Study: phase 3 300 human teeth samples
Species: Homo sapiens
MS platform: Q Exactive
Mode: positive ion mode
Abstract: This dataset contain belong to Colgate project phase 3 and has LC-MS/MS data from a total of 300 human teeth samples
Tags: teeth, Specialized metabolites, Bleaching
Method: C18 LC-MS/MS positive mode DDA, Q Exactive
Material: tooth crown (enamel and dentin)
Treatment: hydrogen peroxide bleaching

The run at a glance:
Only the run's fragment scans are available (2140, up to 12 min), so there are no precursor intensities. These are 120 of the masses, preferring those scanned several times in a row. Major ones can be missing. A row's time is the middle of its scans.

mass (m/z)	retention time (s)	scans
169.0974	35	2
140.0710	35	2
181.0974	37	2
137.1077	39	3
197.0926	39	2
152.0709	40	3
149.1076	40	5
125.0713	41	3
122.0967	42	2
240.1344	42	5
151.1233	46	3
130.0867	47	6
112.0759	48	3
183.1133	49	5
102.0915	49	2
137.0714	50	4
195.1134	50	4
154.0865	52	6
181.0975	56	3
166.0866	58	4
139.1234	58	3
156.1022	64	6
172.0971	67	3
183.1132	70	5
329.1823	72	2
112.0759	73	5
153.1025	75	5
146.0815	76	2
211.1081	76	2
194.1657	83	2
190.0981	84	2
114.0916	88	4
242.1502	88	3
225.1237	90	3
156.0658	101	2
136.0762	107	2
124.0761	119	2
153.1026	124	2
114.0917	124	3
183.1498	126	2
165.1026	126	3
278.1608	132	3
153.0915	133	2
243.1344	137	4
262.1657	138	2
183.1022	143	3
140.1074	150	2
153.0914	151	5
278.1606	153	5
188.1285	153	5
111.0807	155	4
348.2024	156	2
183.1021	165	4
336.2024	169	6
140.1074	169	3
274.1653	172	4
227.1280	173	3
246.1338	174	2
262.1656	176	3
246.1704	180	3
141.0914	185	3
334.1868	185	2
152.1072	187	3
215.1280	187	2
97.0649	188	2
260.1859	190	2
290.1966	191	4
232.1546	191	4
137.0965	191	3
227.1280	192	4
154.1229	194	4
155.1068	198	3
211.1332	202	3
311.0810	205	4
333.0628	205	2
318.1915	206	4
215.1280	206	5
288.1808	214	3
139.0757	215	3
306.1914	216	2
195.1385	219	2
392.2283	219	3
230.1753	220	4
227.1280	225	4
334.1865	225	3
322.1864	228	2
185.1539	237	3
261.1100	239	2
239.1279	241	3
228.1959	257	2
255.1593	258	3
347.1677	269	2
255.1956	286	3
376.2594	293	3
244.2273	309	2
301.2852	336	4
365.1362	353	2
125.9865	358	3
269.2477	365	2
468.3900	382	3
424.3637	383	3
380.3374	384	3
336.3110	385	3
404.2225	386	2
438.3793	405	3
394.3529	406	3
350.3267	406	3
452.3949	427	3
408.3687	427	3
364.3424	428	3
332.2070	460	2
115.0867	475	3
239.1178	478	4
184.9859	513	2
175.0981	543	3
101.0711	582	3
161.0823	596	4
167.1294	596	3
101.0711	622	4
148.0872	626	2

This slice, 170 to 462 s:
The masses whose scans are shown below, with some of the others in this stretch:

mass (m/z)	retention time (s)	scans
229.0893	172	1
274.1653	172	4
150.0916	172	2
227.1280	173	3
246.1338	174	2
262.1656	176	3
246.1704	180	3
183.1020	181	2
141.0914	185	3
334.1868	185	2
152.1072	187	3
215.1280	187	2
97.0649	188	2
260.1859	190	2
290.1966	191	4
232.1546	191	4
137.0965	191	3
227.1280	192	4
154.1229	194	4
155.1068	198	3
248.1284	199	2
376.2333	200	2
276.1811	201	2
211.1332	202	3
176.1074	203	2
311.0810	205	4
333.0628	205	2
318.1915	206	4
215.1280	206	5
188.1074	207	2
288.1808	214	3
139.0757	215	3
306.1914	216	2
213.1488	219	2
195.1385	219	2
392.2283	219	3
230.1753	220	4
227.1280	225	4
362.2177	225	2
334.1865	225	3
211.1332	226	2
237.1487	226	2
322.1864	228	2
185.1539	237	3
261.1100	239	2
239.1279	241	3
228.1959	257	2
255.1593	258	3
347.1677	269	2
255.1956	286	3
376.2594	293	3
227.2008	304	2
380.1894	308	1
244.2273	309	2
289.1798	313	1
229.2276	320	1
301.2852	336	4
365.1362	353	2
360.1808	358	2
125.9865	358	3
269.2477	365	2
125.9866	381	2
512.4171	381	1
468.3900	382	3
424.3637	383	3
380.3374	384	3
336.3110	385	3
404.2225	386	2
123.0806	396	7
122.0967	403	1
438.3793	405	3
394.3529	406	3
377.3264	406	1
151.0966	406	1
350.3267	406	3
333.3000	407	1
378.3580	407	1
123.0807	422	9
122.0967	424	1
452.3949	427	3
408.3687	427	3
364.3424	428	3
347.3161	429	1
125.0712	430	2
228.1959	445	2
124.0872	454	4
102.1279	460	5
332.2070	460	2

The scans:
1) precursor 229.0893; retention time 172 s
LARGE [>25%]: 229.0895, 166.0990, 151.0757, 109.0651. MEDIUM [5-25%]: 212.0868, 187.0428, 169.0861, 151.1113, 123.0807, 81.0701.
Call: Likely formula C11H16O3S ([M+H]+, ion C11H17O3S+).
Annotated peaks:
- 229.0895: C11H17O3S+ precursor
- 212.0868: C11H16O2S+•
- 187.0428: C8H11O3S+ loss of C3H6
- 169.0861: C9H13O3+ loss of C2H4S
- 166.0990: C10H14O2+•
- 151.1113: C10H15O+ loss of CH2O2S
- 151.0757: C9H11O2+ loss of C2H6OS
- 123.0807: C8H11O+ loss of C3H6O2S
- 109.0651: C7H9O+ loss of C4H8O2S
- 81.0701: C6H9+ loss of C5H8O3S

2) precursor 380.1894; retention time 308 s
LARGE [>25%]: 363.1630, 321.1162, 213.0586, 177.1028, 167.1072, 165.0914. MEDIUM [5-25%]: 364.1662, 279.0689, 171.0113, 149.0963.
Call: Likely formula C20H26O4S ([M+NH4]+, ion C20H30NO4S+).
Annotated peaks:
- 363.1630: C20H27O4S+ loss of NH3
- 321.1162: C17H21O4S+ loss of C3H9N
- 279.0689: C14H15O4S+ loss of C6H15N
- 213.0586: C10H13O3S+ loss of C10H17NO
- 171.0113: C7H7O3S+
- 167.1072: C10H15O2+
- 165.0914: C10H13O2+
- 149.0963: C10H13O+
Candidates for C20H26O4S [M+NH4]+, with the chance of each:
- Cc1cc(O)c(C(C)C)cc1S(=O)(=O)c1cc(C(C)C)c(O)cc1C, p=0.19
- Cc1cc(S(=O)(=O)c2cc(C)c(O)c(C(C)C)c2)cc(C(C)C)c1O (in silico), p=0.03
- none of these, p=0.78

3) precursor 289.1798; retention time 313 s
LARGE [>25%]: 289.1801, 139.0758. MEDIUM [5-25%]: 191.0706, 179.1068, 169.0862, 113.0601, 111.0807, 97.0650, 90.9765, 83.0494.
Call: Composition C18H25O3+; not identified further.
Annotated peaks:
- 289.1801: C18H25O3+ precursor
- 191.0706: C11H11O3+ loss of C7H14
- 179.1068: C11H15O2+ loss of C7H10O
- 169.0862: C9H13O3+ loss of C9H12
- 139.0758: C8H11O2+ loss of C10H14O
- 113.0601: C6H9O2+ loss of C12H16O
- 111.0807: C7H11O+ loss of C11H14O2
- 97.0650: C6H9O+ loss of C12H16O2
- 83.0494: C5H7O+

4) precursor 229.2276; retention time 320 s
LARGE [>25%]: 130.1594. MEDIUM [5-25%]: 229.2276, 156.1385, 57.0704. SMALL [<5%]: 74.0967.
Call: Likely formula C13H28N2O ([M+H]+, ion C13H29N2O+).
Annotated peaks:
- 229.2276: C13H29N2O+ precursor
- 156.1385: C9H18NO+ loss of C4H11N
- 130.1594: C8H20N+ loss of C5H9NO
- 74.0967: C4H12N+ loss of C9H17NO
- 57.0704: C4H9+ loss of C9H20N2O
Candidates for C13H28N2O [M+H]+, with the chance of each:
- 1,1,3-tributylurea, CCCCNC(=O)N(CCCC)CCCC, p=0.28
- none of these, p=0.72

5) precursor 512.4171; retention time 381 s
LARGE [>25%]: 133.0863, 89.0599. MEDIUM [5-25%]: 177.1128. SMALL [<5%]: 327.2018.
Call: Likely formula C26H54O8 ([M+NH4]+, ion C26H58NO8+). Likely class: Organooxygen compounds.
Annotated peaks:
- 177.1128: C8H17O4+
- 133.0863: C6H13O3+
- 89.0599: C4H9O2+

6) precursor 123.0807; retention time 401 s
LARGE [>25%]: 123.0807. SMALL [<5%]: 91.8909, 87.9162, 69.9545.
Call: Likely formula C8H10O ([M+H]+, ion C8H11O+).

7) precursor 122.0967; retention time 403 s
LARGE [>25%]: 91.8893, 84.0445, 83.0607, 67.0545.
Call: Tentative composition C8H12N+. Some main peaks are unassigned, so the spectrum may be mixed.

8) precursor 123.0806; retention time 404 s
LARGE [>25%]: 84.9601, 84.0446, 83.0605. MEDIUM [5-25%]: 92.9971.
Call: Tentative composition C8H11O+. This scan alone may not settle the call. Some main peaks are unassigned, so the spectrum may be mixed.

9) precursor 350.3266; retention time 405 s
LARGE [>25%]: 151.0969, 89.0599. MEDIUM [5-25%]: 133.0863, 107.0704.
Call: Tentatively 2-[2-(2-tridecoxyethoxy)ethoxy]ethanol, CCCCCCCCCCCCCOCCOCCOCCO or a related isomer (C19H40O4, [M+NH4]+). Likely class: Organooxygen compounds.
Annotated peaks:
- 151.0969: C6H15O4+ loss of C13H29N
- 107.0704: C4H11O3+

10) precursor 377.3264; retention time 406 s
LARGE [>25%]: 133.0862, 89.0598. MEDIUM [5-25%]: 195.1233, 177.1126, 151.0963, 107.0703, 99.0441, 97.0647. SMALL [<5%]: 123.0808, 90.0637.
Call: Tentatively 2-[2-[2-(2-tridecoxyethoxy)ethoxy]ethoxy]ethanol, CCCCCCCCCCCCCOCCOCCOCCOCCO or a related isomer (C21H44O5, [M+H]+). Likely class: Organooxygen compounds.
Annotated peaks:
- 195.1233: C8H19O5+ loss of C13H26
- 151.0963: C6H15O4+
- 123.0808: C8H11O+
- 107.0703: C4H11O3+
- 99.0441: C5H7O2+
- 97.0647: C6H9O+
Candidates for C21H44O5 [M+H]+, with the chance of each:
- 2-[2-[2-(2-tridecoxyethoxy)ethoxy]ethoxy]ethanol, CCCCCCCCCCCCCOCCOCCOCCOCCO, p=0.42
- none of these, p=0.58

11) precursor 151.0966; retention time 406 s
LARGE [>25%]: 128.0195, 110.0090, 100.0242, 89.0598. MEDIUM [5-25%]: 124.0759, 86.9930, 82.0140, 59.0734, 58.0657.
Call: [M+H]+ of C6H14O4, probably Triethylene glycol, OCCOCCOCCO. Some main peaks are unassigned, so the spectrum may be mixed.

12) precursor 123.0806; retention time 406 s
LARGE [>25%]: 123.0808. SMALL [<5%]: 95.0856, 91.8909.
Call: Likely formula C8H10O ([M+H]+, ion C8H11O+). This scan alone may not settle the call.
Annotated peaks:
- 123.0808: C8H11O+ precursor
- 95.0856: C7H11+ loss of CO
Candidates for C8H10O [M+H]+, with the chance of each:
- 2-Phenylethanol, OCCc1ccccc1, p=0.24
- 2-methylidenehepta-3,6-dienal, C=CCC=CC(=C)C=O, p=0.08
- 1-[(2S)-2-ethenylcyclopropyl]prop-2-en-1-one, C=CC(=O)C1CC1C=C, p=0.06
- 2-Methylbenzyl alcohol, Cc1ccccc1CO, p=0.05
- 2-[(E)-but-1-enyl]cycloprop-2-ene-1-carbaldehyde, CCC=CC1=CC1C=O, p=0.04
- none of these, p=0.53

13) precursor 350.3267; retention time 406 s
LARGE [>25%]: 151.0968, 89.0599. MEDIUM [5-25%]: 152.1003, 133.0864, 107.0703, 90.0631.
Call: Tentatively 2-[2-(2-tridecoxyethoxy)ethoxy]ethanol, CCCCCCCCCCCCCOCCOCCOCCO or a related isomer (C19H40O4, [M+NH4]+). Likely class: Organooxygen compounds.
Annotated peaks:
- 151.0968: C6H15O4+ loss of C13H29N
- 107.0703: C4H11O3+

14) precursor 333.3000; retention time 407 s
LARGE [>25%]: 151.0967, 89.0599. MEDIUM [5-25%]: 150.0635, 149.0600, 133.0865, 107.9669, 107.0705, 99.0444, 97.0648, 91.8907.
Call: Appears at about the same time as scan 9, and the two masses fit one molecule, C19H40O4, as [M+NH4]+ there and [M+H]+ here. Tentatively 2-[2-(2-tridecoxyethoxy)ethoxy]ethanol, CCCCCCCCCCCCCOCCOCCOCCO or a related isomer (C19H40O4, [M+H]+).
Annotated peaks:
- 151.0967: C6H15O4+ loss of C13H26
- 107.0705: C4H11O3+
- 99.0444: C5H7O2+
- 97.0648: C6H9O+

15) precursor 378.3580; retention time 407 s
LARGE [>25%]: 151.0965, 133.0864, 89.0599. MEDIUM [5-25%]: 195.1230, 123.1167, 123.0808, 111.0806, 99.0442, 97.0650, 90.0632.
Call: Likely formula C21H44O4 ([M+NH4]+, ion C21H48NO4+). This scan alone may not settle the call.
Annotated peaks:
- 151.0965: C6H15O4+
- 123.1167: C9H15+
- 123.0808: C8H11O+
- 111.0806: C7H11O+
- 99.0442: C5H7O2+
- 97.0650: C6H9O+
Candidates for C21H44O4 [M+NH4]+, with the chance of each:
- 2-[2-(2-pentadecoxyethoxy)ethoxy]ethanol, CCCCCCCCCCCCCCCOCCOCCOCCO, p=0.46
- none of these, p=0.54

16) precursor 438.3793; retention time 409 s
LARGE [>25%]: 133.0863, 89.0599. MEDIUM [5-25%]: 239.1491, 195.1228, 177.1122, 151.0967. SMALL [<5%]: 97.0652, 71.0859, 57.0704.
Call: Likely formula C23H48O6 ([M+NH4]+, ion C23H52NO6+). Likely class: Organooxygen compounds.
Annotated peaks:
- 239.1491: C10H23O6+ loss of C13H29N
- 195.1228: C8H19O5+
- 151.0967: C6H15O4+
Candidates for C23H48O6 [M+NH4]+, with the chance of each:
- 2-[2-[2-[2-(2-tridecoxyethoxy)ethoxy]ethoxy]ethoxy]ethanol, CCCCCCCCCCCCCOCCOCCOCCOCCOCCO, p=0.13
- CCCCCCCCCCCC(C)OCCOCCOCCOCCOCCO (in silico), p=0.08
- CCCCCCCC(CCCCC)OCCOCCOCCOCCOCCO, p=0.03
- none of these, p=0.76

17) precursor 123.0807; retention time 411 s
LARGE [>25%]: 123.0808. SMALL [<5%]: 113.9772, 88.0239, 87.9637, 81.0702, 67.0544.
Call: Composition C8H11O+; not identified further.

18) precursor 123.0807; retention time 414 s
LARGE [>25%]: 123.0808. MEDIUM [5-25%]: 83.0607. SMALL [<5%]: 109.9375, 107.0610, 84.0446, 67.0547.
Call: Tentative composition C8H11O+.

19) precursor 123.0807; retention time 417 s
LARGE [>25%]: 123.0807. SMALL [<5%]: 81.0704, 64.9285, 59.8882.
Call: Composition C8H11O+; not identified further.

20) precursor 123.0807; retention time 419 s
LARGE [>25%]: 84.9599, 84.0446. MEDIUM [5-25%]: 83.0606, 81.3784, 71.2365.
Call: Tentative composition C8H11O+. This scan alone may not settle the call. Some main peaks are unassigned, so the spectrum may be mixed.

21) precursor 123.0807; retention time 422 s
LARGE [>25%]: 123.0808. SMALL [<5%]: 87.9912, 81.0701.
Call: Likely formula C8H10O ([M+H]+, ion C8H11O+). This scan alone may not settle the call.
Annotated peaks:
- 123.0808: C8H11O+ precursor
- 81.0701: C6H9+ loss of C2H2O
Candidates for C8H10O [M+H]+, with the chance of each:
- 2-Phenylethanol, OCCc1ccccc1, p=0.13
- 3,4-Xylenol, Cc1ccc(O)cc1C, p=0.03
- 2-Methylbenzyl alcohol, Cc1ccccc1CO, p=0.03
- 2,4-dimethylphenol, Cc1ccc(O)c(C)c1, p=0.03
- none of these, p=0.78

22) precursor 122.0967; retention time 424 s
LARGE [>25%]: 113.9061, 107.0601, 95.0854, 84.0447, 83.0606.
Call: Tentative composition C8H12N+. This scan alone may not settle the call. Some main peaks are unassigned, so the spectrum may be mixed.

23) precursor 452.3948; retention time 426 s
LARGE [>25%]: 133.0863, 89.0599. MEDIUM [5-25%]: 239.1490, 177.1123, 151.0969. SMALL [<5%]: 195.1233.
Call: [M+NH4]+ of C24H50O6; probably CCCCCCCCCCCCCCOCCOCCOCCOCCOCCO or a near isomer. Likely class: Organooxygen compounds.
Annotated peaks:
- 239.1490: C10H23O6+
- 195.1233: C8H19O5+
- 151.0969: C6H15O4+

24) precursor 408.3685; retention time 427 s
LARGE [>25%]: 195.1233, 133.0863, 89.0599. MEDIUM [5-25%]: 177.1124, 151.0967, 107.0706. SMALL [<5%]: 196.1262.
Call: Tentatively 2-[2-[2-(2-tetradecoxyethoxy)ethoxy]ethoxy]ethanol, CCCCCCCCCCCCCCOCCOCCOCCOCCO or a related isomer (C22H46O5, [M+NH4]+). Likely class: Organooxygen compounds.
Annotated peaks:
- 195.1233: C8H19O5+
- 151.0967: C6H15O4+
- 107.0706: C4H11O3+

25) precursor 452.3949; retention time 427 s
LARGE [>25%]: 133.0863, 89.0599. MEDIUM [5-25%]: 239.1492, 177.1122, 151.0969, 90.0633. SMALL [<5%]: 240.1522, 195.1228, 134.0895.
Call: [M+NH4]+ of C24H50O6; probably CCCCCCCCCCCCCCOCCOCCOCCOCCOCCO or a near isomer. Likely class: Organooxygen compounds.
Annotated peaks:
- 239.1492: C10H23O6+
- 151.0969: C6H15O4+

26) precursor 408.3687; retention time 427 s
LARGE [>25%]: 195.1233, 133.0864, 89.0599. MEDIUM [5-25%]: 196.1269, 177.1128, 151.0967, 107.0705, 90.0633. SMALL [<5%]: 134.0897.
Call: Tentatively 2-[2-[2-(2-tetradecoxyethoxy)ethoxy]ethoxy]ethanol, CCCCCCCCCCCCCCOCCOCCOCCOCCO or a related isomer (C22H46O5, [M+NH4]+).
Annotated peaks:
- 195.1233: C8H19O5+
- 151.0967: C6H15O4+
- 107.0705: C4H11O3+

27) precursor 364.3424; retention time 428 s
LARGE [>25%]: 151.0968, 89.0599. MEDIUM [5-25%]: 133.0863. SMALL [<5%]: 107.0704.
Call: Tentatively 2-[2-(2-tetradecoxyethoxy)ethoxy]ethanol, CCCCCCCCCCCCCCOCCOCCOCCO or a related isomer (C20H42O4, [M+NH4]+).
Annotated peaks:
- 151.0968: C6H15O4+
- 107.0704: C4H11O3+

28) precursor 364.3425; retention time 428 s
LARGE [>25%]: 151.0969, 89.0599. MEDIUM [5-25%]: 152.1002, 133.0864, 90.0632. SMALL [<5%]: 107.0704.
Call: Tentatively 2-[2-(2-tetradecoxyethoxy)ethoxy]ethanol, CCCCCCCCCCCCCCOCCOCCOCCO or a related isomer (C20H42O4, [M+NH4]+). Likely class: Organooxygen compounds.
Annotated peaks:
- 151.0969: C6H15O4+

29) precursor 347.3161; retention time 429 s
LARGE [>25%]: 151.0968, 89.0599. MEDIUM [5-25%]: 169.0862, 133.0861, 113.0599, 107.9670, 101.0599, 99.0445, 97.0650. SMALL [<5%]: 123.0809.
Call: Elutes with scan 27, and the two masses fit one molecule, C20H42O4, as [M+NH4]+ there and [M+H]+ here. Tentatively 2-[2-(2-tetradecoxyethoxy)ethoxy]ethanol, CCCCCCCCCCCCCCOCCOCCOCCO or a related isomer (C20H42O4, [M+H]+). Likely class: Organooxygen compounds.
Annotated peaks:
- 151.0968: C6H15O4+ loss of C14H28
- 123.0809: C8H11O+
- 113.0599: C6H9O2+
- 101.0599: C5H9O2+
- 99.0445: C5H7O2+
- 97.0650: C6H9O+

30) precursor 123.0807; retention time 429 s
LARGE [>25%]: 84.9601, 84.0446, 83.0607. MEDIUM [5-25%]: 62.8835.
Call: Tentative composition C8H11O+. This scan alone may not settle the call. Some main peaks are unassigned, so the spectrum may be mixed.

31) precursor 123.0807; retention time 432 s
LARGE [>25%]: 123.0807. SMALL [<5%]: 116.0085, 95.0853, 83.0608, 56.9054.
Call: Likely formula C8H10O ([M+H]+, ion C8H11O+).

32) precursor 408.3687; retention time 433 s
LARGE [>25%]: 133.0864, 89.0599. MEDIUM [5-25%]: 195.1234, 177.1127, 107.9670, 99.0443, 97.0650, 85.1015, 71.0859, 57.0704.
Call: Tentatively 2-[2-[2-(2-tetradecoxyethoxy)ethoxy]ethoxy]ethanol, CCCCCCCCCCCCCCOCCOCCOCCOCCO or a related isomer (C22H46O5, [M+NH4]+). Likely class: Organooxygen compounds.
Annotated peaks:
- 195.1234: C8H19O5+
- 99.0443: C5H7O2+
- 97.0650: C6H9O+
- 85.1015: C6H13+
- 71.0859: C5H11+
- 57.0704: C4H9+

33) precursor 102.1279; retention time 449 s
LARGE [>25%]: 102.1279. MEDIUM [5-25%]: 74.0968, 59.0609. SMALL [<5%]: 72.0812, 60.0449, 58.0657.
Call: Tentatively Triethylamine, CCN(CC)CC (C6H15N, [M+H]+). Likely class: Organonitrogen compounds.
Annotated peaks:
- 102.1279: C6H16N+ precursor
- 74.0968: C4H12N+ loss of C2H4
- 72.0812: C4H10N+ loss of C2H6
- 58.0657: C3H8N+ loss of C3H8
Candidates for C6H15N [M+H]+, with the chance of each:
- Triethylamine, CCN(CC)CC, p=0.61
- hexylamine, CCCCCCN, p=0.03
- none of these, p=0.36

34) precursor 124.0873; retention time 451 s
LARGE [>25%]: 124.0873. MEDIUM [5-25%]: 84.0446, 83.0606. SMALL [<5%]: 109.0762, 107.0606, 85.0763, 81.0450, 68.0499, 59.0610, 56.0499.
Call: Composition C6H10N3+; not identified further.

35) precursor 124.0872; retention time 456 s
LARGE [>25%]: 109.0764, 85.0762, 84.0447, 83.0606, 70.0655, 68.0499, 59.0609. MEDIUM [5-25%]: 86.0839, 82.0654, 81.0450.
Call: Composition C6H10N3+; not identified further.
Annotated peaks:
- 85.0762: C4H9N2+ loss of C2HN
- 83.0606: C4H7N2+ loss of C2H3N
- 82.0654: C5H8N+ loss of CH2N2
- 81.0450: C4H5N2+ loss of C2H5N
- 70.0655: C4H8N+ loss of C2H2N2
- 68.0499: C4H6N+ loss of C2H4N2
- 59.0609: C2H7N2+ loss of C4H3N

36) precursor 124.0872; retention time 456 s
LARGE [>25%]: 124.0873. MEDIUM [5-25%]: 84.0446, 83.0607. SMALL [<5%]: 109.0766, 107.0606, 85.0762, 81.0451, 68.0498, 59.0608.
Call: Composition C6H10N3+; not identified further.
Annotated peaks:
- 124.0873: C6H10N3+ precursor
- 107.0606: C6H7N2+ loss of NH3
- 85.0762: C4H9N2+ loss of C2HN
- 83.0607: C4H7N2+ loss of C2H3N
- 81.0451: C4H5N2+ loss of C2H5N
- 68.0498: C4H6N+ loss of C2H4N2
- 59.0608: C2H7N2+ loss of C4H3N

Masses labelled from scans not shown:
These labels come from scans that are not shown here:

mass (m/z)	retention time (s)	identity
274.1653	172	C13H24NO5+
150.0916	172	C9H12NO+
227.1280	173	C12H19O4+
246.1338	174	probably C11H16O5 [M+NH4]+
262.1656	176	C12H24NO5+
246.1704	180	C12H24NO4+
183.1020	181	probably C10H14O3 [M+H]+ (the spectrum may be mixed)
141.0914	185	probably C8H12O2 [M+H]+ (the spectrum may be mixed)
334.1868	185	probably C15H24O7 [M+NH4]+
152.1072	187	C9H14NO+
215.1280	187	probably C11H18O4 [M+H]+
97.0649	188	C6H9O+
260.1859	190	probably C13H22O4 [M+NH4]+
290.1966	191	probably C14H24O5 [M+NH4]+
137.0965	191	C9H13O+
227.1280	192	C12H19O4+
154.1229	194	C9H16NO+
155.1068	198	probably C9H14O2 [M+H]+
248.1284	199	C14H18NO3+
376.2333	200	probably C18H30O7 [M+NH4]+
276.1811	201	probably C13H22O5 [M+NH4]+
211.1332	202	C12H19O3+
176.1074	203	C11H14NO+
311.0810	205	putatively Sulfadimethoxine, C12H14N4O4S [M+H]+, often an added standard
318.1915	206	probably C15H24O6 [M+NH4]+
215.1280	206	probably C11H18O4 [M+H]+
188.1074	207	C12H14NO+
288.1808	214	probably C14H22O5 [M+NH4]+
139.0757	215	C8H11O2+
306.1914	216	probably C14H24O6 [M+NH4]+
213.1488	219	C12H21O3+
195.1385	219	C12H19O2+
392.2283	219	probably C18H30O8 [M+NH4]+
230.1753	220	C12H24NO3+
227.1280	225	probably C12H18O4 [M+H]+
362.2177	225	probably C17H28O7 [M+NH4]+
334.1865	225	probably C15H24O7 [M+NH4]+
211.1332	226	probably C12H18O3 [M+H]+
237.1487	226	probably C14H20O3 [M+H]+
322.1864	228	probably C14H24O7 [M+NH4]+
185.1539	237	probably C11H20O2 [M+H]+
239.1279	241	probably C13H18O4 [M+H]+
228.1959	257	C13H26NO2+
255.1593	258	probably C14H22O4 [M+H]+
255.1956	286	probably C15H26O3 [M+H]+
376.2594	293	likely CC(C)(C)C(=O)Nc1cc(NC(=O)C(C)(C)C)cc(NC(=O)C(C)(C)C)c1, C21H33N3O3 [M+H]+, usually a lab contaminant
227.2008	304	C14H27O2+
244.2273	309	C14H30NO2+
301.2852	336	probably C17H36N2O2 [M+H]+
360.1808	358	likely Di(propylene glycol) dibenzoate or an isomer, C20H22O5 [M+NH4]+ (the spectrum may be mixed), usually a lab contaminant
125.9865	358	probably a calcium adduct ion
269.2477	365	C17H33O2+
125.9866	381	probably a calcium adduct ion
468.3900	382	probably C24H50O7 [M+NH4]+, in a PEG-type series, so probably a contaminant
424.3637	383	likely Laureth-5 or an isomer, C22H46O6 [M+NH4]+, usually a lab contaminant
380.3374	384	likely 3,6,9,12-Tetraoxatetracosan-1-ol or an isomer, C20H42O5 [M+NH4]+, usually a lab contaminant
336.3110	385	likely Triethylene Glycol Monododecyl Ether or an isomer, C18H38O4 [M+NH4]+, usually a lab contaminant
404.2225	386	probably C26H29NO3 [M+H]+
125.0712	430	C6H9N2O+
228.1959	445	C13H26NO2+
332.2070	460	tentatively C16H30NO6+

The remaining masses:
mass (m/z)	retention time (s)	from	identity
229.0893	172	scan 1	probably C11H16O3S [M+H]+
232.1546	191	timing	probably [M+NH4]+ of the molecule that gives 215.1280 (C11H18O4)
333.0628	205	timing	probably [M+Na]+ of the molecule that gives 311.0810 (putatively Sulfadimethoxine), often an added standard
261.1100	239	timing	probably [M+Na]+ of the molecule that gives 239.1279 (C13H18O4)
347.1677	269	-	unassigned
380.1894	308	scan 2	probably C20H26O4S [M+NH4]+
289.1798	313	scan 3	C18H25O3+
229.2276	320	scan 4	probably C13H28N2O [M+H]+
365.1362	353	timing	probably [M+Na]+ of the molecule that gives 360.1808 (likely Di(propylene glycol) dibenzoate or an isomer), usually a lab contaminant
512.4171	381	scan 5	probably C26H54O8 [M+NH4]+, in a PEG-type series, so probably a contaminant
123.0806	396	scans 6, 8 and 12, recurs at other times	probably C8H10O [M+H]+ (perhaps background, or a peak's tail)
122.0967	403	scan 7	tentatively C8H12N+ (the spectrum may be mixed)
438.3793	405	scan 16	probably C23H48O6 [M+NH4]+
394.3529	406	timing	probably [M+NH4]+ of the molecule that gives 377.3264 (C21H44O5), usually a lab contaminant
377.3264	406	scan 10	tentatively 2-[2-[2-(2-tridecoxyethoxy)ethoxy]ethoxy]ethanol or an isomer, C21H44O5 [M+H]+, usually a lab contaminant
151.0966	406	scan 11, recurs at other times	likely Triethylene glycol, C6H14O4 [M+H]+ (the spectrum may be mixed), usually a lab contaminant (perhaps background, or a peak's tail)
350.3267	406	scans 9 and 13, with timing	probably [M+NH4]+ of the molecule that gives 333.3000 (tentatively 2-[2-(2-tridecoxyethoxy)ethoxy]ethanol or an isomer), usually a lab contaminant
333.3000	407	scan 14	tentatively 2-[2-(2-tridecoxyethoxy)ethoxy]ethanol or an isomer, C19H40O4 [M+H]+, usually a lab contaminant
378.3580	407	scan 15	probably C21H44O4 [M+NH4]+
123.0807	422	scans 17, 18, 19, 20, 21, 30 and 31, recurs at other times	probably C8H10O [M+H]+ (perhaps background, or a peak's tail)
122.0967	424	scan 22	tentatively C8H12N+ (the spectrum may be mixed)
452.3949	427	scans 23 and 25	likely CCCCCCCCCCCCCCOCCOCCOCCOCCOCCO or an isomer, C24H50O6 [M+NH4]+, usually a lab contaminant
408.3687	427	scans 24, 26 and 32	tentatively 2-[2-[2-(2-tetradecoxyethoxy)ethoxy]ethoxy]ethanol or an isomer, C22H46O5 [M+NH4]+, usually a lab contaminant
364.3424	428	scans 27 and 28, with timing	probably [M+NH4]+ of the molecule that gives 347.3161 (tentatively 2-[2-(2-tetradecoxyethoxy)ethoxy]ethanol or an isomer), usually a lab contaminant
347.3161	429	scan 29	tentatively 2-[2-(2-tetradecoxyethoxy)ethoxy]ethanol or an isomer, C20H42O4 [M+H]+, usually a lab contaminant
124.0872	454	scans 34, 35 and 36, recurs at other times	probably C6H10N3+ (perhaps background, or a peak's tail)
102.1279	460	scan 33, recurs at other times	tentatively Triethylamine, C6H15N [M+H]+, usually a lab contaminant (perhaps background, or a peak's tail)

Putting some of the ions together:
- At 187 s, 2 masses probably come from one molecule, C11H18O4: 215.1280 [M+H]+ and 232.1546 [M+NH4]+.
- At 205 s, 2 masses probably come from one molecule, putatively Sulfadimethoxine (C12H14N4O4S), often an added standard: 311.0810 [M+H]+ and 333.0628 [M+Na]+.
- At 241 s, 2 masses probably come from one molecule, C13H18O4: 239.1279 [M+H]+ and 261.1100 [M+Na]+.
- At 358 s, 2 masses probably come from one molecule, likely Di(propylene glycol) dibenzoate or an isomer (C20H22O5), usually a lab contaminant: 360.1808 [M+NH4]+ and 365.1362 [M+Na]+.
- At 406 s, 2 masses probably come from one molecule, tentatively 2-[2-[2-(2-tridecoxyethoxy)ethoxy]ethoxy]ethanol or an isomer (C21H44O5), usually a lab contaminant: 377.3264 [M+H]+ and 394.3529 [M+NH4]+.
- At 407 s, 2 masses probably come from one molecule, tentatively 2-[2-(2-tridecoxyethoxy)ethoxy]ethanol or an isomer (C19H40O4), usually a lab contaminant: 333.3000 [M+H]+ and 350.3267 [M+NH4]+.
- At 429 s, 2 masses probably come from one molecule, tentatively 2-[2-(2-tetradecoxyethoxy)ethoxy]ethanol or an isomer (C20H42O4), usually a lab contaminant: 347.3161 [M+H]+ and 364.3424 [M+NH4]+.